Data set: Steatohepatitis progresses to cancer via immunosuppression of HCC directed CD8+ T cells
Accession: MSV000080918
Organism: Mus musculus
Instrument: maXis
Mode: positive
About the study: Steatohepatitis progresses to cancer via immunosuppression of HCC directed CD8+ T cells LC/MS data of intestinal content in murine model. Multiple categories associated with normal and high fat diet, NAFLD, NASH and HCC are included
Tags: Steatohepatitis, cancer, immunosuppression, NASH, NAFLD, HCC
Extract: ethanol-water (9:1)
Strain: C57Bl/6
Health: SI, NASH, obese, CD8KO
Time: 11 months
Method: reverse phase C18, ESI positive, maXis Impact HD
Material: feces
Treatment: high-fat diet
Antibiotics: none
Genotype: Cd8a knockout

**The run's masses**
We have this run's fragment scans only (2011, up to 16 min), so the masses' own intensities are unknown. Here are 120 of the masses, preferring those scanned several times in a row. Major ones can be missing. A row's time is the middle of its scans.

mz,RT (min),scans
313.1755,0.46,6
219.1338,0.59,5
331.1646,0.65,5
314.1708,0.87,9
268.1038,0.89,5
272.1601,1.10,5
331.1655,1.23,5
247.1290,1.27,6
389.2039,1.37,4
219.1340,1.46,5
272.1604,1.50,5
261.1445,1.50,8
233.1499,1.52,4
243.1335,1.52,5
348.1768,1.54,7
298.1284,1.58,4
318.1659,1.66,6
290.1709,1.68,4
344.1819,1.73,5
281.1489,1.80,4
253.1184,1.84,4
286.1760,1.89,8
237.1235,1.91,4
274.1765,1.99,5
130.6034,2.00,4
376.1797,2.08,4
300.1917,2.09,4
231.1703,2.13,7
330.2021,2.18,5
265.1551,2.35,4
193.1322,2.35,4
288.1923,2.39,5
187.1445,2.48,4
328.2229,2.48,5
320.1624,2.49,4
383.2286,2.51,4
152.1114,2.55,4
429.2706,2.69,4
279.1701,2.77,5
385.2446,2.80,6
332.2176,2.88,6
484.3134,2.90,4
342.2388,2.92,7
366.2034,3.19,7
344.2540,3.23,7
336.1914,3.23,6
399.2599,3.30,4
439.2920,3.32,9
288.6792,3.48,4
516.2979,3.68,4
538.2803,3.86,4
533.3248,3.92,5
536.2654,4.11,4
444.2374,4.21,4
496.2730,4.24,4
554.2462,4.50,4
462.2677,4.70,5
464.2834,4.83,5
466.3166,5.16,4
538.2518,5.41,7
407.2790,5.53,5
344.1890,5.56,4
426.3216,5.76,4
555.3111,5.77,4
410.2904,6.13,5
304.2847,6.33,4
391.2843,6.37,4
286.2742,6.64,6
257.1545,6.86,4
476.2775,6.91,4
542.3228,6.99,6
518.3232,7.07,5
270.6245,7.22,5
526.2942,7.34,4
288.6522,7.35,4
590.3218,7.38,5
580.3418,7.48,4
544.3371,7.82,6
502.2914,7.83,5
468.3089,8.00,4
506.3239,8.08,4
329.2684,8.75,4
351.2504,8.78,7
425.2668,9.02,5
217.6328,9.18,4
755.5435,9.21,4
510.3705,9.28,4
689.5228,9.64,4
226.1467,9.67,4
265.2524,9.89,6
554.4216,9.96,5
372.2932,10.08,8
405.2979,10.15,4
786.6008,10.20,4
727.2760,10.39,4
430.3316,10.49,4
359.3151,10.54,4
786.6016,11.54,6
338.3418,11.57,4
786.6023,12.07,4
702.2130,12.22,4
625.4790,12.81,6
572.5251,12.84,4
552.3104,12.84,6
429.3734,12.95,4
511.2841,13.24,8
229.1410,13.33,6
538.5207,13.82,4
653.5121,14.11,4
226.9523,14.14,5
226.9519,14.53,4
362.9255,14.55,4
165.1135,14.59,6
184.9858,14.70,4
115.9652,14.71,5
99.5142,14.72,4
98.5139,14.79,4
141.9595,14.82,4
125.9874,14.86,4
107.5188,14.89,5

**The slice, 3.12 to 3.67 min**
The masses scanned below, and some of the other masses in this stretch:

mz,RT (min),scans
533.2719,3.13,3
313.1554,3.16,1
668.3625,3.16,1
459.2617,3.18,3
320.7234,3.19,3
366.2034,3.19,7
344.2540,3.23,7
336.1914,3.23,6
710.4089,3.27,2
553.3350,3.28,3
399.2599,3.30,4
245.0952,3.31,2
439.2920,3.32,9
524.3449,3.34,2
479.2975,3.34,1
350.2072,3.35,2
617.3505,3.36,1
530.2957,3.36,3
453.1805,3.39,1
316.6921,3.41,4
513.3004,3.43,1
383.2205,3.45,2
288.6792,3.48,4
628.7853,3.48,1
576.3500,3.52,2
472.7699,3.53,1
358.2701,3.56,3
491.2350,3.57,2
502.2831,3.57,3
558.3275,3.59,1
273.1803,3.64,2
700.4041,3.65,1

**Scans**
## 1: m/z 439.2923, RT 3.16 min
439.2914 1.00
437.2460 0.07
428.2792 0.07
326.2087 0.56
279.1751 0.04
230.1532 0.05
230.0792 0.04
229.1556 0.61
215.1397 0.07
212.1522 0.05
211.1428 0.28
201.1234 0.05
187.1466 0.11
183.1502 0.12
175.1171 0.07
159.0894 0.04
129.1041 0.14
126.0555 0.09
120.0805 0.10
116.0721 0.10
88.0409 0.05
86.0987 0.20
Assigned ions: 326.2087 C16H28N3O4+, 229.1556 C11H21N2O3+, 215.1397 C10H19N2O3+, 183.1502 C10H19N2O+, 126.0555 C6H8NO2+, 120.0805 C8H10N+. Ion C22H39N4O5+, likely [M+H]+ of C22H38N4O5; structure open. Confidence 0.95.

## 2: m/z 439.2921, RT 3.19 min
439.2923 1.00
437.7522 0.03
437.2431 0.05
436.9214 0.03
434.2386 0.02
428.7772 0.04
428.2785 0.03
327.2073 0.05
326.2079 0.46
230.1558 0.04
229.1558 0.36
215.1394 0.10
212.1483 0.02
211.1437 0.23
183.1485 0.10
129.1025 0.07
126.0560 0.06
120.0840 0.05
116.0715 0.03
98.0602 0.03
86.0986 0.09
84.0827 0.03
Peaks explained: 326.2079 C16H28N3O4+, 229.1558 C11H21N2O3+, 215.1394 C10H19N2O3+, 211.1437 C11H19N2O2+. Ion C22H39N4O5+, likely [M+H]+ of C22H38N4O5; structure open. Confidence 0.94.
Possible structures for C22H38N4O5 [M+H]+ (probability): 9% CC(C)CC(N)C(=O)N1CCCC1C(=O)N1CCCC1C(=O)NC(CC(C)C)C(=O)O; 7% CCC(C)C(N)C(=O)N1CCCC1C(=O)N1CCCC1C(=O)NC(CC(C)C)C(=O)O (in silico); 4% CCC(C)C(NC(=O)C1CCCN1C(=O)C1CCCN1C(=O)C(N)CC(C)C)C(=O)O (in silico); 4% CCC(C)C(N)C(=O)N1CCCC1C(=O)N1CCCC1C(=O)NC(C(=O)O)C(C)CC (in silico); 76% other

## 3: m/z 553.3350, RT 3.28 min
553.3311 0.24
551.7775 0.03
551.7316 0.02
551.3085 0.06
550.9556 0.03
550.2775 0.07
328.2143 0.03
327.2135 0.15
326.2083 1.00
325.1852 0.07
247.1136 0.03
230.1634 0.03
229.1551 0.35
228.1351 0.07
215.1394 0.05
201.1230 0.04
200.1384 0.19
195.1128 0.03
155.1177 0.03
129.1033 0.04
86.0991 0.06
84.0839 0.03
Fragment formulas: 326.2083 C16H28N3O4+, 229.1551 C11H21N2O3+. Ion C26H45N6O7+, likely [M+H]+ of C26H44N6O7; structure open. Confidence 0.96. Class: Polypeptides.

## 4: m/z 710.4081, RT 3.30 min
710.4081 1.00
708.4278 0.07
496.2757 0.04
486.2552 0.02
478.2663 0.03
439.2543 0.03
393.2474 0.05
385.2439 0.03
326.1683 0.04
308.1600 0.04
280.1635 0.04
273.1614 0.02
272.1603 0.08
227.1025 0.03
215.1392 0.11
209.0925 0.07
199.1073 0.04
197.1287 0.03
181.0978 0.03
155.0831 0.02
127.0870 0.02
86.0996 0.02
Fragment formulas: 393.2474 C15H33N6O6+, 326.1683 C10H24N5O7+, 215.1392 C10H19N2O3+, 209.0925 C10H13N2O3+. [M+H]+ of C33H55N7O10; a weak lead is CC(C)CC(NC(=O)C(NC(=O)C1CCCN1C(=O)C(N)CCC(=O)O)C(C)C)C(=O)NCC(=O)N1CCCC1C(=O)NC(C(=O)O)C(C)C or something close to it. Confidence 0.52.
Possible structures for C33H55N7O10 [M+H]+ (probability): 49% CC(C)CC(NC(=O)C(NC(=O)C1CCCN1C(=O)C(N)CCC(=O)O)C(C)C)C(=O)NCC(=O)N1CCCC1C(=O)NC(C(=O)O)C(C)C; 51% other

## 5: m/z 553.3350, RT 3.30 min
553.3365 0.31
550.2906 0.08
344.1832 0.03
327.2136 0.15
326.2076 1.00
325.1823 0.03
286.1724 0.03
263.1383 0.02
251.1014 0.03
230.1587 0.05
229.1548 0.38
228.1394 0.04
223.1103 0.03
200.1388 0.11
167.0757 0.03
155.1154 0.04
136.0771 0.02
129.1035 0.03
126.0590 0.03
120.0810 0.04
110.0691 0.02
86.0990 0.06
Fragments: 326.2076 C16H28N3O4+, 229.1548 C11H21N2O3+, 228.1394 C15H18NO+. Ion C26H45N6O7+, likely [M+H]+ of C26H44N6O7; structure open. Confidence 0.95.

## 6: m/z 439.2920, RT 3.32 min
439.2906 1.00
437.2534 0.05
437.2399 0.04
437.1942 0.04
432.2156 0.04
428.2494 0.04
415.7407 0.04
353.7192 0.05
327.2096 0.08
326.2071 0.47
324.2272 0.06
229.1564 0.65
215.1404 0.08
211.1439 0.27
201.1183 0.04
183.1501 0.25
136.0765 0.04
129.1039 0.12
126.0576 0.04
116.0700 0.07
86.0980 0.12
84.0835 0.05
Assigned product ions: 326.2071 C16H28N3O4+, 229.1564 C11H21N2O3+, 211.1439 C11H19N2O2+, 183.1501 C10H19N2O+. Ion C22H39N4O5+, likely [M+H]+ of C22H38N4O5; structure open. Confidence 0.95.

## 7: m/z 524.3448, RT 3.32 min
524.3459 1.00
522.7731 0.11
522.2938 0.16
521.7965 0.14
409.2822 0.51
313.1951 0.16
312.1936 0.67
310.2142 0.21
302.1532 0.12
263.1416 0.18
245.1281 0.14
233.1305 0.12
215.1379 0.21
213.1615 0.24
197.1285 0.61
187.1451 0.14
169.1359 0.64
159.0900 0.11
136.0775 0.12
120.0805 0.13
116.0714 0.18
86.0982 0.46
Assigned ions: 409.2822 C21H37N4O4+, 312.1936 C15H26N3O4+, 197.1285 C10H17N2O2+. Ion C26H46N5O6+, likely [M+H]+ of C26H45N5O6; structure open. Confidence 0.94.
Possible structures for C26H45N5O6 [M+H]+ (probability): 9% CC(C)CC(NC(=O)C(N)C(C)C)C(=O)N1CCCC1C(=O)NC(C(=O)N1CCCC1C(=O)O)C(C)C; 3% CCC(C)C(NC(=O)C(N)C(C)C)C(=O)N1CCCC1C(=O)NC(C(=O)N1CCCC1C(=O)O)C(C)C (in silico); 88% other

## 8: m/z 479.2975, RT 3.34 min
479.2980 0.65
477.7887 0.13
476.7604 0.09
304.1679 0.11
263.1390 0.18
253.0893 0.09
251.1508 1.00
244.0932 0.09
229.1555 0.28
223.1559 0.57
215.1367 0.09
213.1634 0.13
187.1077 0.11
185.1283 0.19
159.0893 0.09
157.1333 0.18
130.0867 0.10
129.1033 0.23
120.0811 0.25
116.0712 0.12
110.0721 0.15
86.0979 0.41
Ion C23H39N6O5+, likely [M+H]+ of C23H38N6O5; structure open. A better scan would help confirm this. Confidence 0.74.

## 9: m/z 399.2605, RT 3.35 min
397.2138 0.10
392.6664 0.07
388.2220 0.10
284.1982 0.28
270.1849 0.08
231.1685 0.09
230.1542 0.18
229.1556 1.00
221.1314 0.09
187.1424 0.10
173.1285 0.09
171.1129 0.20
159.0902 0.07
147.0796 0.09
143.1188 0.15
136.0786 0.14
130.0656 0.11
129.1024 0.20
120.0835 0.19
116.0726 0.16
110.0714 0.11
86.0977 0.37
Assigned ions: 229.1556 C11H21N2O3+, 86.0977 C5H12N+. Ion C19H35N4O5+, likely [M+H]+ of C19H34N4O5; structure open. Confidence 0.94.

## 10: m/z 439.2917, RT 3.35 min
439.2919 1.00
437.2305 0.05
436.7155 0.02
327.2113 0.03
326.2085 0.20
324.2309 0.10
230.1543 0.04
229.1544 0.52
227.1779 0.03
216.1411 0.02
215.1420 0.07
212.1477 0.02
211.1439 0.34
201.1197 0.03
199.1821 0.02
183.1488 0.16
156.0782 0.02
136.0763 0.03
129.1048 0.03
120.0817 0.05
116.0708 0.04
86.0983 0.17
Peaks explained: 326.2085 C16H28N3O4+, 229.1544 C11H21N2O3+, 211.1439 C11H19N2O2+. Ion C22H39N4O5+, likely [M+H]+ of C22H38N4O5; structure open. Confidence 0.96.

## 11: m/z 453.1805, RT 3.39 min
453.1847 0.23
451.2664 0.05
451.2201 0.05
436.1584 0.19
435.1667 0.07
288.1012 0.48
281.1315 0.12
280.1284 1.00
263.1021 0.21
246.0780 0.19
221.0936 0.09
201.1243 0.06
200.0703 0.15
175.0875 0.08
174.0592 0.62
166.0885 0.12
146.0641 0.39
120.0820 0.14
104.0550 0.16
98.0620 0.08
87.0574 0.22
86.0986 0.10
Fragments: 288.1012 C11H18N3O4S+, 246.0780 C13H12NO4+, 174.0592 C7H12NO2S+, 146.0641 C6H12NOS+. Ion C20H29N4O6S+, likely [M+H]+ of C20H28N4O6S; structure open. Confidence 0.98.
Possible structures for C20H28N4O6S [M+H]+ (probability): 22% CSCCC(NC(C)=O)C(=O)NC(CC(N)=O)C(=O)NC(Cc1ccccc1)C(=O)O (in silico); 78% other

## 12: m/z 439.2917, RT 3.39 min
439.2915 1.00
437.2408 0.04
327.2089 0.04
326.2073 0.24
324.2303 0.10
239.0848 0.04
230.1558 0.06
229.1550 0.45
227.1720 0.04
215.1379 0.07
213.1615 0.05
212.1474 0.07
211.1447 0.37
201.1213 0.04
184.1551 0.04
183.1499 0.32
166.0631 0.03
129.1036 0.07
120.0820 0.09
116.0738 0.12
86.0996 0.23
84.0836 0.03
Assigned ions: 229.1550 C11H21N2O3+, 211.1447 C11H19N2O2+, 183.1499 C10H19N2O+. Ion C22H39N4O5+, likely [M+H]+ of C22H38N4O5; structure open. Confidence 0.96.
Possible structures for C22H38N4O5 [M+H]+ (probability): 7% CCC(C)C(N)C(=O)N1CCCC1C(=O)NC(CC(C)C)C(=O)N1CCCC1C(=O)O (in silico); 6% CC(C)CC(N)C(=O)N1CCCC1C(=O)NC(CC(C)C)C(=O)N1CCCC1C(=O)O (in silico); 4% CCC(C)C(NC(=O)C1CCCN1C(=O)C(N)CC(C)C)C(=O)N1CCCC1C(=O)O (in silico); 83% other

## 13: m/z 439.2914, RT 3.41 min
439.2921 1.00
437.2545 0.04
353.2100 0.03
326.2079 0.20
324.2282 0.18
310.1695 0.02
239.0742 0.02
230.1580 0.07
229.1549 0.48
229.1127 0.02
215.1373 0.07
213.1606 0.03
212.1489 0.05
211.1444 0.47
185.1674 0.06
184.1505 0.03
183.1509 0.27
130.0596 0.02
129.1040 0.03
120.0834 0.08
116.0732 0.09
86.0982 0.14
Fragments: 326.2079 C16H28N3O4+, 324.2282 C17H30N3O3+, 229.1549 C11H21N2O3+, 213.1606 C11H21N2O2+, 211.1444 C11H19N2O2+, 183.1509 C10H19N2O+. Ion C22H39N4O5+, likely [M+H]+ of C22H38N4O5; structure open. Confidence 0.96.
Possible structures for C22H38N4O5 [M+H]+ (probability): 7% CCC(C)C(N)C(=O)N1CCCC1C(=O)NC(CC(C)C)C(=O)N1CCCC1C(=O)O (in silico); 6% CC(C)CC(N)C(=O)N1CCCC1C(=O)NC(CC(C)C)C(=O)N1CCCC1C(=O)O (in silico); 4% CCC(C)C(NC(=O)C1CCCN1C(=O)C(N)CC(C)C)C(=O)N1CCCC1C(=O)O (in silico); 83% other

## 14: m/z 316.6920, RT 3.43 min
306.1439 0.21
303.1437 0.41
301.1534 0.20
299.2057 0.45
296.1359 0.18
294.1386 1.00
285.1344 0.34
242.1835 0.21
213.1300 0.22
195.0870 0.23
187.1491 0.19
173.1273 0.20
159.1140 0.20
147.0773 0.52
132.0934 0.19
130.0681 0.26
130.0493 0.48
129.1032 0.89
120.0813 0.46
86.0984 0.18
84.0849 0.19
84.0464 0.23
No annotation.

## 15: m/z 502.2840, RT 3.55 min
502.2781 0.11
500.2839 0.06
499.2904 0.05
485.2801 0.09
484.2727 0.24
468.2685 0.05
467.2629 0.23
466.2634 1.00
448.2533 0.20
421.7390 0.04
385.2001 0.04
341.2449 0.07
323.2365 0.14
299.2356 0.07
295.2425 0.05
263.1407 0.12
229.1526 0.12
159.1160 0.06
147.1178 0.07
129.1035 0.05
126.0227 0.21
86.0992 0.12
Peaks explained: 484.2727 C25H42NO6S+, 466.2634 C25H40NO5S+, 126.0227 C2H8NO3S+. Ion C25H44NO7S+, likely [M+H]+ of C25H43NO7S; structure open. Confidence 0.96.
Possible structures for C25H43NO7S [M+H]+ (probability): 14% CC(CC(=O)NCCS(=O)(=O)O)C1CCC2C3C(O)C(O)C4CC(O)CCC4(C)C3CCC12C (in silico); 6% CC(CC(=O)NCCS(=O)(=O)O)C1CCC2C3C(O)CC4CC(O)CCC4(C)C3CC(O)C12C; 80% other

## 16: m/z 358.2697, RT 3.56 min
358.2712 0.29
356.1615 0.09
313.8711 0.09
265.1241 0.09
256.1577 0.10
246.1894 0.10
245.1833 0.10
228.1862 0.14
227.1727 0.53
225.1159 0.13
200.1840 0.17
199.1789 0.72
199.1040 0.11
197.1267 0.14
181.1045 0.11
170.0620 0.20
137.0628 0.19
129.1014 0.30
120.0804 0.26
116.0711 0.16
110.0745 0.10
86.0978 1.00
The ion is C18H36N3O4+. A better scan would help confirm this.

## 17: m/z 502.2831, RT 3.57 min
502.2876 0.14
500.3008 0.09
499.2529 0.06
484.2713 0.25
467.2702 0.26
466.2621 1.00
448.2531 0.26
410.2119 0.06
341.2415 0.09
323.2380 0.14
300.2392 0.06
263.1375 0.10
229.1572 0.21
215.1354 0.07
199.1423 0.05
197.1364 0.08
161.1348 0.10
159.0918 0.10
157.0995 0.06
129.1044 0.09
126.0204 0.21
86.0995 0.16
Peaks explained: 466.2621 C25H40NO5S+, 448.2531 C25H38NO4S+, 323.2380 C23H31O+. Ion C25H44NO7S+, likely [M+H]+ of C25H43NO7S; structure open. Confidence 0.93.
Possible structures for C25H43NO7S [M+H]+ (probability): 11% CC(CC(=O)NCCS(=O)(=O)O)C1CCC2C3C(O)C(O)C4CC(O)CCC4(C)C3CCC12C (in silico); 4% CC(CC(=O)NCCS(=O)(=O)O)C1CCC2C3C(O)CC4CC(O)CCC4(C)C3CC(O)C12C; 3% CC12CCC(O)CC1CC(O)C1C2CC(O)C2(C)C(CCCC(=O)NCCS(=O)(=O)O)CCC12; 82% other

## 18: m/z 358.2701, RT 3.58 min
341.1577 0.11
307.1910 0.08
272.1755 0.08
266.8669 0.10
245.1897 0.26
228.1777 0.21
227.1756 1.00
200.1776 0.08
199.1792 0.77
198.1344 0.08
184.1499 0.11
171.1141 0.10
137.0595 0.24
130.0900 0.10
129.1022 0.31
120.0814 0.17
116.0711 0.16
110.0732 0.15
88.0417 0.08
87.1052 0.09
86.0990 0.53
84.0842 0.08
Assigned ions: 227.1756 C12H23N2O2+, 137.0595 C8H9O2+, 129.1022 C6H13N2O+, 120.0814 C8H10N+. The ion is C18H36N3O4+. Confidence 0.95.
Possible structures for C18H35N3O4 [M+H]+ (probability): 14% Leu-leu-leu, CC(C)CC(N)C(=O)NC(CC(C)C)C(=O)NC(CC(C)C)C(=O)O; 14% Ile-Ile-Ile, CCC(C)C(N)C(=O)NC(C(=O)NC(C(=O)O)C(C)CC)C(C)CC; 6% Leu-Leu-Ile, CCC(C)C(NC(=O)C(CC(C)C)NC(=O)C(N)CC(C)C)C(=O)O; 6% Leu-Ile-Ile, CCC(C)C(NC(=O)C(NC(=O)C(N)CC(C)C)C(C)CC)C(=O)O; 5% Ile-Ile-Leu, CCC(C)C(N)C(=O)NC(C(=O)NC(CC(C)C)C(=O)O)C(C)CC; 55% other

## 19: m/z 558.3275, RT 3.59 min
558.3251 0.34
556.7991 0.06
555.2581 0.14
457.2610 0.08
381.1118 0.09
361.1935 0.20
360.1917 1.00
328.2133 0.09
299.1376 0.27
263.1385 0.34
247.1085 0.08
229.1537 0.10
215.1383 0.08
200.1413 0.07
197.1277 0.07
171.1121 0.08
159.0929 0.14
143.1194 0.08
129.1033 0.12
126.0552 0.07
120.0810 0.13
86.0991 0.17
[M+H]+ of C29H43N5O6; a weak lead is CC(C)C(N)C(=O)NC(C(=O)N1CCCC1C(=O)N1CCCC1C(=O)NC(Cc1ccccc1)C(=O)O)C(C)C or something close to it. A better scan would help confirm this. Confidence 0.69.

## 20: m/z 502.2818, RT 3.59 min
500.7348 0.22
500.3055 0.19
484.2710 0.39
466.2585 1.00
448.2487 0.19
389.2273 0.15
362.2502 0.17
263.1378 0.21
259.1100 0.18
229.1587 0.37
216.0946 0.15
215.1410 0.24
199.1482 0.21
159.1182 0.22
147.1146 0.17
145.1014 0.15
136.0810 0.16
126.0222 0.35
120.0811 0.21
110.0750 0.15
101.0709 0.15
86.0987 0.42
Tentative composition C25H44NO7S+. A better scan would help confirm this.

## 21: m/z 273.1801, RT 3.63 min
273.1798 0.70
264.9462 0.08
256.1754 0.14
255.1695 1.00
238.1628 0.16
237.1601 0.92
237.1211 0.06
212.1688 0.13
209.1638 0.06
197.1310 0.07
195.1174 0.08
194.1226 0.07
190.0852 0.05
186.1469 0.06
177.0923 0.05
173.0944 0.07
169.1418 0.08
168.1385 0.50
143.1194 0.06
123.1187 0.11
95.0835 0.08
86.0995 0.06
Losses from the precursor: H2O to 255.1695, 2 H2O to 237.1601.

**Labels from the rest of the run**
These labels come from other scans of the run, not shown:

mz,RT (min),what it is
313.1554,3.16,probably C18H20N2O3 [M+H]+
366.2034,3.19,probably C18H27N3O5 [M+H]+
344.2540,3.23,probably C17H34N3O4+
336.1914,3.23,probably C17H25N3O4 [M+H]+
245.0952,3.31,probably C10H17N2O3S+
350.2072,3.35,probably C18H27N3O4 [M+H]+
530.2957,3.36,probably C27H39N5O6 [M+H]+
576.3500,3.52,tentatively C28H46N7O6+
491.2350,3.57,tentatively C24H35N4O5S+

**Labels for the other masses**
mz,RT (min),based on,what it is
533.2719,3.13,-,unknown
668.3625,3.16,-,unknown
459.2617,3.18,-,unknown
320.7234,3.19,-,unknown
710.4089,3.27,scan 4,"tentatively CC(C)CC(NC(=O)C(NC(=O)C1CCCN1C(=O)C(N)CCC(=O)O)C(C)C)C(=O)NCC(=O)N1CCCC1C(=O)NC(C(=O)O)C(C)C or an isomer, C33H55N7O10 [M+H]+"
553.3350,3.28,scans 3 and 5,probably C26H44N6O7 [M+H]+
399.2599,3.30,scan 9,probably C19H34N4O5 [M+H]+
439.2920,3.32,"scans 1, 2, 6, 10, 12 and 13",probably C22H38N4O5 [M+H]+
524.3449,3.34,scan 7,probably C26H45N5O6 [M+H]+
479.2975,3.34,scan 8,probably C23H38N6O5 [M+H]+
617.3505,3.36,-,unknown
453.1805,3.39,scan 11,probably C20H28N4O6S [M+H]+
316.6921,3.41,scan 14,unknown
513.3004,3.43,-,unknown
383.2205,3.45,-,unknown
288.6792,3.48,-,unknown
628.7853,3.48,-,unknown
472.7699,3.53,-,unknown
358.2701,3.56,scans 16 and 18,probably C18H36N3O4+
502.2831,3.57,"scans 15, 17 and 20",probably C25H43NO7S [M+H]+
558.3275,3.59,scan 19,"tentatively CC(C)C(N)C(=O)NC(C(=O)N1CCCC1C(=O)N1CCCC1C(=O)NC(Cc1ccccc1)C(=O)O)C(C)C or an isomer, C29H43N5O6 [M+H]+"
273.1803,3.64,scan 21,unknown
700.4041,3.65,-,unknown